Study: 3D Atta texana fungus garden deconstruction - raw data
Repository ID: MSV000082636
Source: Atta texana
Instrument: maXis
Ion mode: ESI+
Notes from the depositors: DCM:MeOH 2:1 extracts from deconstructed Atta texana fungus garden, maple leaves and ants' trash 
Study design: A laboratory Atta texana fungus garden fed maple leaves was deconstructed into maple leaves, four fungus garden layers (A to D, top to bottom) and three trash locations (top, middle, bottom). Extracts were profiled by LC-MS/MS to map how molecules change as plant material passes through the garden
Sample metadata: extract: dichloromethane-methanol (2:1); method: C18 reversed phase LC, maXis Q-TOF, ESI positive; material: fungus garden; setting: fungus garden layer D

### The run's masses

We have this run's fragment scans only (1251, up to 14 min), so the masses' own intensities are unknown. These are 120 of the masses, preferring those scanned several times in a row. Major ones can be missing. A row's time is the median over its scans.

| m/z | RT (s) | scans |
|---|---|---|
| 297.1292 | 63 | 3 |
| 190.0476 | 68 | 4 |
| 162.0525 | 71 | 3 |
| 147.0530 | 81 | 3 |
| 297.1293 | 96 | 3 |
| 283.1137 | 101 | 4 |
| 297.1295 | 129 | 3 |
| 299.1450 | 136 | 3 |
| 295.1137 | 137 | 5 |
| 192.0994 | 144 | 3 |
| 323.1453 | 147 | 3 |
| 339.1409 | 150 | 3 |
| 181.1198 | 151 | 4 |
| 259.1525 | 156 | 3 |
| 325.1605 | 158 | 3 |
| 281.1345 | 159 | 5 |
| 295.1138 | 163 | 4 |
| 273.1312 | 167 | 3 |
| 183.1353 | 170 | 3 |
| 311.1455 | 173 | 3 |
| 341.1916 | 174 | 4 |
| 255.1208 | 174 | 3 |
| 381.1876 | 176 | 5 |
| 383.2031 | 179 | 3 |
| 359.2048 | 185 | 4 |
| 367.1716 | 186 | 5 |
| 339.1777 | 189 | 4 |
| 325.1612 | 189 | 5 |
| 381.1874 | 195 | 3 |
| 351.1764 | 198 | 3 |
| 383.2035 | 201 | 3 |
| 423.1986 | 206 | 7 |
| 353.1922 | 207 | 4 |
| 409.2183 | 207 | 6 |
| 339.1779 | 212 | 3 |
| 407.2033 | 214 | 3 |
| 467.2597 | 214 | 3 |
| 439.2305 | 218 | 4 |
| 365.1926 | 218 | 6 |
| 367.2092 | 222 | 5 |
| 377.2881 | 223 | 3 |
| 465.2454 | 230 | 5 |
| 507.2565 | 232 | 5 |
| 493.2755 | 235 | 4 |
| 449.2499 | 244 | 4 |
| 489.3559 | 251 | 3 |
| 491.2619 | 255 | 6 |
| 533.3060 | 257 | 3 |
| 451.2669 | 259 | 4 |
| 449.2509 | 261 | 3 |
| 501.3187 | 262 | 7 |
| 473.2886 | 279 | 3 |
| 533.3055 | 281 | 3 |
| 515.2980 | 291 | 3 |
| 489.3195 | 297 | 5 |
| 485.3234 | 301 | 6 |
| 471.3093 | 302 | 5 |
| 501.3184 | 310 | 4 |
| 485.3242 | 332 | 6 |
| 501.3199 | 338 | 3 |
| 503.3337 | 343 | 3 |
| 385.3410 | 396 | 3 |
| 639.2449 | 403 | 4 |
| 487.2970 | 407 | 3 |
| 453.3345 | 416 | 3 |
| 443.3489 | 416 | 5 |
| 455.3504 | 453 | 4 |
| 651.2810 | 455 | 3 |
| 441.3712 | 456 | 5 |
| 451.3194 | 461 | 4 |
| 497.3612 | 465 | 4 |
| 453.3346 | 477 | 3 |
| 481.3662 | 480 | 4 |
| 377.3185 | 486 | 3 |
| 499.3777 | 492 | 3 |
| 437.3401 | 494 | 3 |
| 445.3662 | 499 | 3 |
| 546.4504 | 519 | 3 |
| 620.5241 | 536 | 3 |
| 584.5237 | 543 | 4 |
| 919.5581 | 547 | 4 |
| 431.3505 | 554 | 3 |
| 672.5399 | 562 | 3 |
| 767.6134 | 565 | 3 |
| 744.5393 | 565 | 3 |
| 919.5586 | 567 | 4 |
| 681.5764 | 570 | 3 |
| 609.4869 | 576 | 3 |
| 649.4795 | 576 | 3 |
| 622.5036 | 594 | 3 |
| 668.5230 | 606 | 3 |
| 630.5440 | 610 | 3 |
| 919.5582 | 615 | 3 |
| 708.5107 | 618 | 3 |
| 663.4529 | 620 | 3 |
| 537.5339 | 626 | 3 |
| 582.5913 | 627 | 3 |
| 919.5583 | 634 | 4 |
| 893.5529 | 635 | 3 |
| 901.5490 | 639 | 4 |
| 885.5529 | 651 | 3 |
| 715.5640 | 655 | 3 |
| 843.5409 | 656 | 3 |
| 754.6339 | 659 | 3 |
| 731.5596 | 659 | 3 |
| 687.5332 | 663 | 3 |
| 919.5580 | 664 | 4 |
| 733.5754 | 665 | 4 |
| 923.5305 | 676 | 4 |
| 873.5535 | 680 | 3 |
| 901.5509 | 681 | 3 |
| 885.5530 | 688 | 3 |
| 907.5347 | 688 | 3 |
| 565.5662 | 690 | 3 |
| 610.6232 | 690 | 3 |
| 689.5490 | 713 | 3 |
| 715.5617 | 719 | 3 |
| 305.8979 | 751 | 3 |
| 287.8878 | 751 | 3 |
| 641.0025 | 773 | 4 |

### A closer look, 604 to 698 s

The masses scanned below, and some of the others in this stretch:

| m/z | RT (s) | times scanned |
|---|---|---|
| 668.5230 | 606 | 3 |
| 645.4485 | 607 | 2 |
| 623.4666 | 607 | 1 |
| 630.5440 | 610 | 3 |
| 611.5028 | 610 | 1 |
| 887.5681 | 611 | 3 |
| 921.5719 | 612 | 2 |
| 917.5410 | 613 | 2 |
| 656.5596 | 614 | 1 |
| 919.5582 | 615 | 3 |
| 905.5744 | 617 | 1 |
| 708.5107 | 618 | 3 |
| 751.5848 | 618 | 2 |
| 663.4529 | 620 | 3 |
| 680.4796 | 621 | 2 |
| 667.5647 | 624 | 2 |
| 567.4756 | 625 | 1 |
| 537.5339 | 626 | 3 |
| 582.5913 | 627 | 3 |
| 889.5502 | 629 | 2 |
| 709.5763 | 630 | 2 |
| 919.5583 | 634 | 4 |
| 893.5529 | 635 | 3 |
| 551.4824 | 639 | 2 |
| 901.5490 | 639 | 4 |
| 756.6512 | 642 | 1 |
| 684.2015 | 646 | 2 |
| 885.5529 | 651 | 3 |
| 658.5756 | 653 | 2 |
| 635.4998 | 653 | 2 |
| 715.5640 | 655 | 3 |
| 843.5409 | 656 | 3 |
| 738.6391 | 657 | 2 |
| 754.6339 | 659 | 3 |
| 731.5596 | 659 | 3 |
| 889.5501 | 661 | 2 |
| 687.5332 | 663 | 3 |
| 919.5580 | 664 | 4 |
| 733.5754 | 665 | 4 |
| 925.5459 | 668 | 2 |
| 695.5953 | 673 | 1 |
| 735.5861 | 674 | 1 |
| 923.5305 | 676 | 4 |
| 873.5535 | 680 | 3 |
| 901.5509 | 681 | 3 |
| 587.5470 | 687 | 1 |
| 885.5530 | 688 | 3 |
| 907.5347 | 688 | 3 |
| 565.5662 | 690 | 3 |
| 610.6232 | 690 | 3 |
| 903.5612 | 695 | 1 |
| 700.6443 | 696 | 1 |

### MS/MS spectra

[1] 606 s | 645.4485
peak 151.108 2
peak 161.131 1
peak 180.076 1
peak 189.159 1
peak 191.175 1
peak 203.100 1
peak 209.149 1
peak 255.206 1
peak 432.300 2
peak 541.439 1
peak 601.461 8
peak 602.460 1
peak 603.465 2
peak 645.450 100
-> Best ion formula, uncertain: C40H62NaO5+. Another ion of the same compound would help confirm this. (p = 0.82).
Peaks:
  m/z 645.450 C40H62NaO5+ precursor
  m/z 601.461 C39H62NaO3+ (loss of CO2)
  m/z 151.108 C8H16NaO+

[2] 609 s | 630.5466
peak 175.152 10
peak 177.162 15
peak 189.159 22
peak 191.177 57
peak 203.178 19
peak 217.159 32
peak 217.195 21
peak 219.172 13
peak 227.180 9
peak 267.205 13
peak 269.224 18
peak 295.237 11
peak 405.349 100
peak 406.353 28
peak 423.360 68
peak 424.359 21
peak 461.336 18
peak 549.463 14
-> Best ion formula, uncertain: C40H72NO4+. This scan alone may not settle the call. Some main peaks are unassigned, so the spectrum may be mixed.

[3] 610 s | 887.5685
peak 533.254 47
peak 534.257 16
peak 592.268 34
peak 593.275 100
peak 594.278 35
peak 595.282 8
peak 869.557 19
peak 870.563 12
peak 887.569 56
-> C55H75N4O6+; most likely C55H74N4O6 as [M+H]+. No structure assigned. (p = 0.98). Class: Tetrapyrroles and derivatives.
Peaks:
  m/z 887.569 C55H75N4O6+ precursor
  m/z 870.563 C55H74N4O5+•
  m/z 869.557 C55H73N4O5+ (loss of H2O)
  m/z 593.275 C35H37N4O5+
  m/z 592.268 C37H38NO6+
  m/z 533.254 C33H33N4O3+

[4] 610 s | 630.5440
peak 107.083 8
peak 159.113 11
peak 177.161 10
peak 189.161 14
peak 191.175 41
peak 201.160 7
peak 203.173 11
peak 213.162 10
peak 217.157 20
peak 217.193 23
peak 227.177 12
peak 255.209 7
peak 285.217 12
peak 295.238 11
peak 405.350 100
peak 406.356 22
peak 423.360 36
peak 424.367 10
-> Best ion formula, uncertain: C40H72NO4+. This scan alone may not settle the call. Some main peaks are unassigned, so the spectrum may be mixed.

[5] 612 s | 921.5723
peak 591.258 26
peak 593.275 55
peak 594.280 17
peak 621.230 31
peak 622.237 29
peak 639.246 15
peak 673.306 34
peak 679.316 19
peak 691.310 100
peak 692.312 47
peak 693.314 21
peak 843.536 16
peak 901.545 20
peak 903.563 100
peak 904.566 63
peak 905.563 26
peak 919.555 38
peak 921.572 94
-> Best ion formula, uncertain: C55H77N4O8+. (p = 0.57).
Peaks:
  m/z 921.572 C55H77N4O8+ precursor
  m/z 904.566 C55H76N4O7+•
  m/z 903.563 C55H75N4O7+ (loss of H2O)
  m/z 843.536 C50H73N3O8+•
  m/z 691.310 C42H45NO8+•
  m/z 679.316 C41H45NO8+•
  m/z 639.246 C35H35N4O8+
  m/z 593.275 C35H37N4O5+
  m/z 591.258 C35H35N4O5+

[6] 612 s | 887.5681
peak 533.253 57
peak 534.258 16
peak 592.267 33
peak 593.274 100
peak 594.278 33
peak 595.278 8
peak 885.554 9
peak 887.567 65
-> C55H75N4O6+; most likely C55H74N4O6 as [M+H]+. No structure assigned. (p = 0.98). Class: Tetrapyrroles and derivatives.
Peaks:
  m/z 887.567 C55H75N4O6+ precursor
  m/z 593.274 C35H37N4O5+
  m/z 592.267 C37H38NO6+
  m/z 533.253 C33H33N4O3+

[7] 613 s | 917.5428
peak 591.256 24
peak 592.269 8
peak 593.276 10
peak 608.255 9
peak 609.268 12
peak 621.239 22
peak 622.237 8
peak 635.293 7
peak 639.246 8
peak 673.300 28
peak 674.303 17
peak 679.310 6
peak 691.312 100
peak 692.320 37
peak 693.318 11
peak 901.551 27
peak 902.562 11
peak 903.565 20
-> C55H73N4O8+; most likely C55H72N4O8 as [M+H]+. No structure assigned. This scan alone may not settle the call. (p = 0.73).
Peaks:
  m/z 692.320 C42H46NO8+
  m/z 691.312 C40H43N4O7+
  m/z 679.310 C39H43N4O7+
  m/z 673.300 C40H41N4O6+
  m/z 639.246 C35H35N4O8+
  m/z 609.268 C35H37N4O6+
  m/z 593.276 C35H37N4O5+
  m/z 592.269 C37H38NO6+
  m/z 591.256 C32H37N3O8+•

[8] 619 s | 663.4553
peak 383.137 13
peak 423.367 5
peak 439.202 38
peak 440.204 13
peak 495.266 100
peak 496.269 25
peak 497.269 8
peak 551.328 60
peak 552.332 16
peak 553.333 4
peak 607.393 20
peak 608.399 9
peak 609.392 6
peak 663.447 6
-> C42H63O4P, seen as [M+H]+. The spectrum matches Tris(2,4-di-tert-butylphenyl)phosphate, CC(C)(C)c1ccc(OP(=O)(Oc2ccc(C(C)(C)C)cc2C(C)(C)C)Oc2ccc(C(C)(C)C)cc2C(C)(C)C)c(C(C)(C)C)c1 (MSI level 2). Belongs to Organic phosphoric acids and derivatives.
Peaks:
  m/z 663.447 C42H64O4P+ precursor
  m/z 607.393 C38H56O4P+ (loss of C4H8)
  m/z 551.328 C34H48O4P+ (loss of C8H16)
  m/z 495.266 C30H40O4P+ (loss of C12H24)
  m/z 439.202 C26H32O4P+

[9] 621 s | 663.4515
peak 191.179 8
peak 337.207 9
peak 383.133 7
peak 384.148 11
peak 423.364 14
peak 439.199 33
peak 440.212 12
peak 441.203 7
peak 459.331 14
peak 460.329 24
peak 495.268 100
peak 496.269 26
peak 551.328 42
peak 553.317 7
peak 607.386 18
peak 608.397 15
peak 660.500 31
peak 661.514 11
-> Likely Tris(2,4-di-tert-butylphenyl)phosphate, CC(C)(C)c1ccc(OP(=O)(Oc2ccc(C(C)(C)C)cc2C(C)(C)C)Oc2ccc(C(C)(C)C)cc2C(C)(C)C)c(C(C)(C)C)c1 or a close isomer (C42H63O4P, [M+H]+). (p = 0.75). Class: Organic phosphoric acids and derivatives.
Peaks:
  m/z 608.397 C38H57O4P+•
  m/z 551.328 C34H48O4P+ (loss of C8H16)
  m/z 495.268 C30H40O4P+ (loss of C12H24)
  m/z 440.212 C26H33O4P+•
  m/z 423.364 C30H47O+
  m/z 384.148 C22H25O4P+•
  m/z 191.179 C14H23+
Candidates for C42H63O4P [M+H]+, with the chance of each:
  Tris(2,4-di-tert-butylphenyl)phosphate, CC(C)(C)c1ccc(OP(=O)(Oc2ccc(C(C)(C)C)cc2C(C)(C)C)Oc2ccc(C(C)(C)C)cc2C(C)(C)C)c(C(C)(C)C)c1 43%
  tris(2,6-ditert-butylphenyl) phosphate, CC(C)(C)c1cccc(C(C)(C)C)c1OP(=O)(Oc1c(C(C)(C)C)cccc1C(C)(C)C)Oc1c(C(C)(C)C)cccc1C(C)(C)C 5%
  not listed 52%

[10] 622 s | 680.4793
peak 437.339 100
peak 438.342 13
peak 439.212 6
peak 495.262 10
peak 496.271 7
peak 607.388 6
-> Appears at about the same time as scan 8, and together they fit one molecule, C42H63O4P, as [M+H]+ there and [M+NH4]+ here. So this ion is probably C42H67NO4P+.

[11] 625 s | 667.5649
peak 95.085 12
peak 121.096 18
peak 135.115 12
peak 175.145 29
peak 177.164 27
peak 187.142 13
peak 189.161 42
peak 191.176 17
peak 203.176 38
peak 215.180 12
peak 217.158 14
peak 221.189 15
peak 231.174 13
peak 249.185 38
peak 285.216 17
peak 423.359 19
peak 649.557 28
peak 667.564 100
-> Best ion formula, uncertain: C44H75O4+.

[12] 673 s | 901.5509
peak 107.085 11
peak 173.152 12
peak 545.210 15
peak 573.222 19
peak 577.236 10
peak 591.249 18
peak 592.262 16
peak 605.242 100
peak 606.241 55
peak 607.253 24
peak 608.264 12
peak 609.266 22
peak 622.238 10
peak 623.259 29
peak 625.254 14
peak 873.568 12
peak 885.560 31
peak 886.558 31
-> Best ion formula, uncertain: C55H73N4O7+. This scan alone may not settle the call.

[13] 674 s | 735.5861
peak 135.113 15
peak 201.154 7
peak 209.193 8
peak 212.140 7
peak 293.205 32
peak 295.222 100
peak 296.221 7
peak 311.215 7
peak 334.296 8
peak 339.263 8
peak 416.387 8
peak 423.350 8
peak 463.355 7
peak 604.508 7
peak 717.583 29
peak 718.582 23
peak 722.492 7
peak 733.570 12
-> Best ion formula, uncertain: C46H80NaO5+. This scan alone may not settle the call.

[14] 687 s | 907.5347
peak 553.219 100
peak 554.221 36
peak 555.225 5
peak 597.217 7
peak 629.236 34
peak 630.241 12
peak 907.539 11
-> Best ion formula, uncertain: C55H72N4NaO6+. (p = 0.51).
Peaks:
  m/z 907.539 C55H72N4NaO6+ precursor
  m/z 553.219 C33H30N4NaO3+
Candidates for C55H72N4O6 [M+Na]+, with the chance of each:
  Pheophytin-b, C=Cc1c(C)c2cc3nc(c4c5[nH]c(cc6nc(cc1[nH]2)C(C=O)=C6CC)c(C)c5C(=O)C4C(=O)OC)C(CCC(=O)OCC=C(C)CCCC(C)CCCC(C)CCCC(C)C)C3C 13%
  not listed 87%

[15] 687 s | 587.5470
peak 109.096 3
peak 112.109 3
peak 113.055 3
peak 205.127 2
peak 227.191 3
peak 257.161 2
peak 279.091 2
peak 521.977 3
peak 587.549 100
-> The ion is C36H72N2NaO2+. Another ion of the same compound would help confirm this.

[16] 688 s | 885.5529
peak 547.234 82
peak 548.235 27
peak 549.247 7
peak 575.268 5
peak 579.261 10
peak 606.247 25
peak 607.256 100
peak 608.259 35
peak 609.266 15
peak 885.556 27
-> C55H73N4O6+; most likely C55H72N4O6 as [M+H]+. No structure assigned. (p = 0.90). Class: Tetrapyrroles and derivatives.
Peaks:
  m/z 885.556 C55H73N4O6+ precursor
  m/z 607.256 C35H35N4O6+
  m/z 606.247 C35H34N4O6+•
  m/z 579.261 C34H35N4O5+
  m/z 549.247 C33H33N4O4+
  m/z 547.234 C33H31N4O4+

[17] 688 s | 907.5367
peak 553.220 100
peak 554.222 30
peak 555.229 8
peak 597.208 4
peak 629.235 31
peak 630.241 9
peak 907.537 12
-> Appears at about the same time as scan 16, and together they fit one molecule, C55H72N4O6, as [M+H]+ there and [M+Na]+ here. That would make the ion C55H72N4NaO6+.
Peaks:
  m/z 907.537 C55H72N4NaO6+ precursor
  m/z 629.235 C35H34N4NaO6+
  m/z 597.208 C34H30N4NaO5+
  m/z 555.229 C36H31N2O4+
Candidates for C55H72N4O6 [M+Na]+, with the chance of each:
  Pheophytin-b, C=Cc1c(C)c2cc3nc(c4c5[nH]c(cc6nc(cc1[nH]2)C(C=O)=C6CC)c(C)c5C(=O)C4C(=O)OC)C(CCC(=O)OCC=C(C)CCCC(C)CCCC(C)CCCC(C)C)C3C 13%
  not listed 87%

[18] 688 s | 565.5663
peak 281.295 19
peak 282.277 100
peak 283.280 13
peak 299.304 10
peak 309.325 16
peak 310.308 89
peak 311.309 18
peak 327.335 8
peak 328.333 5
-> The ion is C36H73N2O2+. This scan alone may not settle the call.

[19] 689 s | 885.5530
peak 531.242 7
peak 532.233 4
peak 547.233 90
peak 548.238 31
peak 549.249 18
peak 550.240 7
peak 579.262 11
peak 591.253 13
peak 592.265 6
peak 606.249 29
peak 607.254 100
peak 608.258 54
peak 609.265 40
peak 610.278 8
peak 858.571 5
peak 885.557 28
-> C55H73N4O6+; most likely C55H72N4O6 as [M+H]+. No structure assigned. (p = 0.88). Class: Tetrapyrroles and derivatives.
Peaks:
  m/z 885.557 C55H73N4O6+ precursor
  m/z 607.254 C35H35N4O6+
  m/z 606.249 C35H34N4O6+•
  m/z 579.262 C34H35N4O5+
  m/z 549.249 C33H33N4O4+
  m/z 547.233 C33H31N4O4+

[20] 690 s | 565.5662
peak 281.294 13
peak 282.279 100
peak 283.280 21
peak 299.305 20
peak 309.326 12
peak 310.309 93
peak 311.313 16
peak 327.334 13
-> Likely N-[2-(hexadecanoylamino)ethyl]octadecanamide, CCCCCCCCCCCCCCCCCC(=O)NCCNC(=O)CCCCCCCCCCCCCCC or a close isomer (C36H72N2O2, [M+H]+). (p = 0.73). Class: Fatty Acyls.
Peaks:
  m/z 310.309 C20H40NO+
  m/z 309.326 C20H41N2+
  m/z 299.305 C18H39N2O+
  m/z 282.279 C18H36NO+
  m/z 281.294 C18H37N2+

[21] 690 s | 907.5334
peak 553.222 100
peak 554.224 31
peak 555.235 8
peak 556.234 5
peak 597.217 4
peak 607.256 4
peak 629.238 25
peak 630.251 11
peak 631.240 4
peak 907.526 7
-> Elutes with scan 16, and together they fit one molecule, C55H72N4O6, as [M+H]+ there and [M+Na]+ here. So this ion is probably C55H72N4NaO6+.
Peaks:
  m/z 907.526 C55H72N4NaO6+ precursor
  m/z 555.235 C33H32N4NaO3+
Candidates for C55H72N4O6 [M+Na]+, with the chance of each:
  Pheophytin-b, C=Cc1c(C)c2cc3nc(c4c5[nH]c(cc6nc(cc1[nH]2)C(C=O)=C6CC)c(C)c5C(=O)C4C(=O)OC)C(CCC(=O)OCC=C(C)CCCC(C)CCCC(C)CCCC(C)C)C3C 12%
  not listed 88%

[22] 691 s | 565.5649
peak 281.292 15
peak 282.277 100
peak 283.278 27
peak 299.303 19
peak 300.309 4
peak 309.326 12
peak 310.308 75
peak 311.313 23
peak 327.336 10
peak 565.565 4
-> The ion is C36H73N2O2+. This scan alone may not settle the call.

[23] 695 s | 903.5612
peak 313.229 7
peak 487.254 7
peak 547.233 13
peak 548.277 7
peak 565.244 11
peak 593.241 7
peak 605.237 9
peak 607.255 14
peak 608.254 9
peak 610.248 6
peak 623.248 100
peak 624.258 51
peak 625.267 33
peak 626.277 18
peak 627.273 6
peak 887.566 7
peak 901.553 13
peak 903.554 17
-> Best ion formula, uncertain: C55H75N4O7+. (p = 0.74). Class: Tetrapyrroles and derivatives.
Peaks:
  m/z 625.267 C35H37N4O7+
  m/z 624.258 C35H36N4O7+•
  m/z 623.248 C35H35N4O7+
  m/z 607.255 C35H35N4O6+
  m/z 605.237 C35H33N4O6+
  m/z 593.241 C34H33N4O6+
  m/z 565.244 C33H33N4O5+
  m/z 547.233 C33H31N4O4+
  m/z 487.254 C25H35N4O6+
Candidates for C55H74N4O7 [M+H]+, with the chance of each:
  CCC1=C(C)C2=NC1=CC1=C(C)C3=C(O)C(O)(C(=O)OC)C(=C4NC(=CC5=NC(=C2)C(C(C)=O)=C5C)C(C)C4CCC(=O)OCC=C(C)CCCC(C)CCCC(C)CCCC(C)C)C3=N1 5%
  C=Cc1c(C)c2cc3nc(c4c5nc(cc6[nH]c(cc1[nH]2)c(C)c6CC)C(C)=C5C(=O)OC4(O)C(=O)OC)C(CCC(=O)OCC=C(C)CCCC(C)CCCC(C)CCCC(C)C)C3C 5%
  not listed 90%

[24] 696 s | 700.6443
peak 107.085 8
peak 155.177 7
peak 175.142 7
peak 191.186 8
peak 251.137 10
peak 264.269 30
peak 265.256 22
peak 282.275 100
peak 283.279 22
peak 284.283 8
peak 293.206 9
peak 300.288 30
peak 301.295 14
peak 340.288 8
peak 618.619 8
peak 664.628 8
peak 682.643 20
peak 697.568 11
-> The ion is C42H86NO6+. Some main peaks are unassigned, so the spectrum may be mixed.

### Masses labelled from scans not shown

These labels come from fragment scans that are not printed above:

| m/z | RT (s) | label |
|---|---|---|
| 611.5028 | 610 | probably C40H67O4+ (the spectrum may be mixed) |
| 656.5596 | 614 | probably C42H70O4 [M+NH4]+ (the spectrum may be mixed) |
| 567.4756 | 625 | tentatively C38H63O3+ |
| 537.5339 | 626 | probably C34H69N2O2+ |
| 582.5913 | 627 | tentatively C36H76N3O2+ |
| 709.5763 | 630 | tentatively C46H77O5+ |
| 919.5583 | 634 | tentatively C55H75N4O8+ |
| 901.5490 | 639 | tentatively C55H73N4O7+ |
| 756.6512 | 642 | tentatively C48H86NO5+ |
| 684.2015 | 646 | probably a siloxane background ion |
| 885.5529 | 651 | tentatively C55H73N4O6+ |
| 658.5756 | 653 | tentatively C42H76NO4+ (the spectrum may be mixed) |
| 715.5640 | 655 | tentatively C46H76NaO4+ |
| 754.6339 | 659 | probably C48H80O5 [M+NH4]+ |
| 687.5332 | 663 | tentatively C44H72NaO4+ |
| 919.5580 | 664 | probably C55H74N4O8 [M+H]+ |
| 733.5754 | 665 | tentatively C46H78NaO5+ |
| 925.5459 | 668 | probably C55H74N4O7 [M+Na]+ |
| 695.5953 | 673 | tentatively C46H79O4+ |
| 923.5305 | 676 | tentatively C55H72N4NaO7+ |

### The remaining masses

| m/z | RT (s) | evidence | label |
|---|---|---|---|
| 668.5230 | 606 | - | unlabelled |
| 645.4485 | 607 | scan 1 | tentatively C40H62NaO5+ |
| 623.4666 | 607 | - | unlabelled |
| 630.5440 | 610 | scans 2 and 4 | tentatively C40H72NO4+ (the spectrum may be mixed) |
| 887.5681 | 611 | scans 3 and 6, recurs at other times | probably C55H74N4O6 [M+H]+ (perhaps background, or a peak's tail) |
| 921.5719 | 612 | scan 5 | tentatively C55H77N4O8+ |
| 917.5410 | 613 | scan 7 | probably C55H72N4O8 [M+H]+ |
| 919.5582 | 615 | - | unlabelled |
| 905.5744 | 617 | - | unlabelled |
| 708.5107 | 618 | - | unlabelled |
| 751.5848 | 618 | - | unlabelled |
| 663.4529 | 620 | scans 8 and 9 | putatively Tris(2,4-di-tert-butylphenyl)phosphate, C42H63O4P [M+H]+, usually a lab contaminant |
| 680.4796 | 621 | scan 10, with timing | probably [M+NH4]+ of the molecule that gives 663.4529 (putatively Tris(2,4-di-tert-butylphenyl)phosphate), usually a lab contaminant |
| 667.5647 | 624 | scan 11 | tentatively C44H75O4+ |
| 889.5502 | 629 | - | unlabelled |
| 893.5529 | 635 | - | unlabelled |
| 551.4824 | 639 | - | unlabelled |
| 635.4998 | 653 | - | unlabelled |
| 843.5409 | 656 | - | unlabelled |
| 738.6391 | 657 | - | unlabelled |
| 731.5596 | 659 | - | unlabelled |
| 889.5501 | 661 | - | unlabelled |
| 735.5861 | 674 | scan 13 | tentatively C46H80NaO5+ |
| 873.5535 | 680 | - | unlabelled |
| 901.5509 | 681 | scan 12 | tentatively C55H73N4O7+ |
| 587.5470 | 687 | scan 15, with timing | probably [M+Na]+ of the molecule that gives 565.5662 (likely N-[2-(hexadecanoylamino)ethyl]octadecanamide or an isomer), usually a lab contaminant |
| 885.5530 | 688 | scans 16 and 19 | probably C55H72N4O6 [M+H]+ |
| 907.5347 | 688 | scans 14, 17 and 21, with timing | probably [M+Na]+ of the molecule that gives 885.5530 (C55H72N4O6) |
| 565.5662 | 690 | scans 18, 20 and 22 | likely N-[2-(hexadecanoylamino)ethyl]octadecanamide or an isomer, C36H72N2O2 [M+H]+, usually a lab contaminant |
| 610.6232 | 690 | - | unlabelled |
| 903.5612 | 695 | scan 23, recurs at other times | tentatively C55H75N4O7+ (perhaps background, or a peak's tail) |
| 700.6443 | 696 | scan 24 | probably C42H86NO6+ (the spectrum may be mixed) |

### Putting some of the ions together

- At 620 s, 2 masses probably come from one molecule, putatively Tris(2,4-di-tert-butylphenyl)phosphate (C42H63O4P), usually a lab contaminant: 663.4529 [M+H]+ and 680.4796 [M+NH4]+.
- At 688 s, 2 masses probably come from one molecule, C55H72N4O6: 885.5530 [M+H]+ and 907.5347 [M+Na]+.
- At 690 s, 2 masses probably come from one molecule, likely N-[2-(hexadecanoylamino)ethyl]octadecanamide or an isomer (C36H72N2O2), usually a lab contaminant: 565.5662 [M+H]+ and 587.5470 [M+Na]+.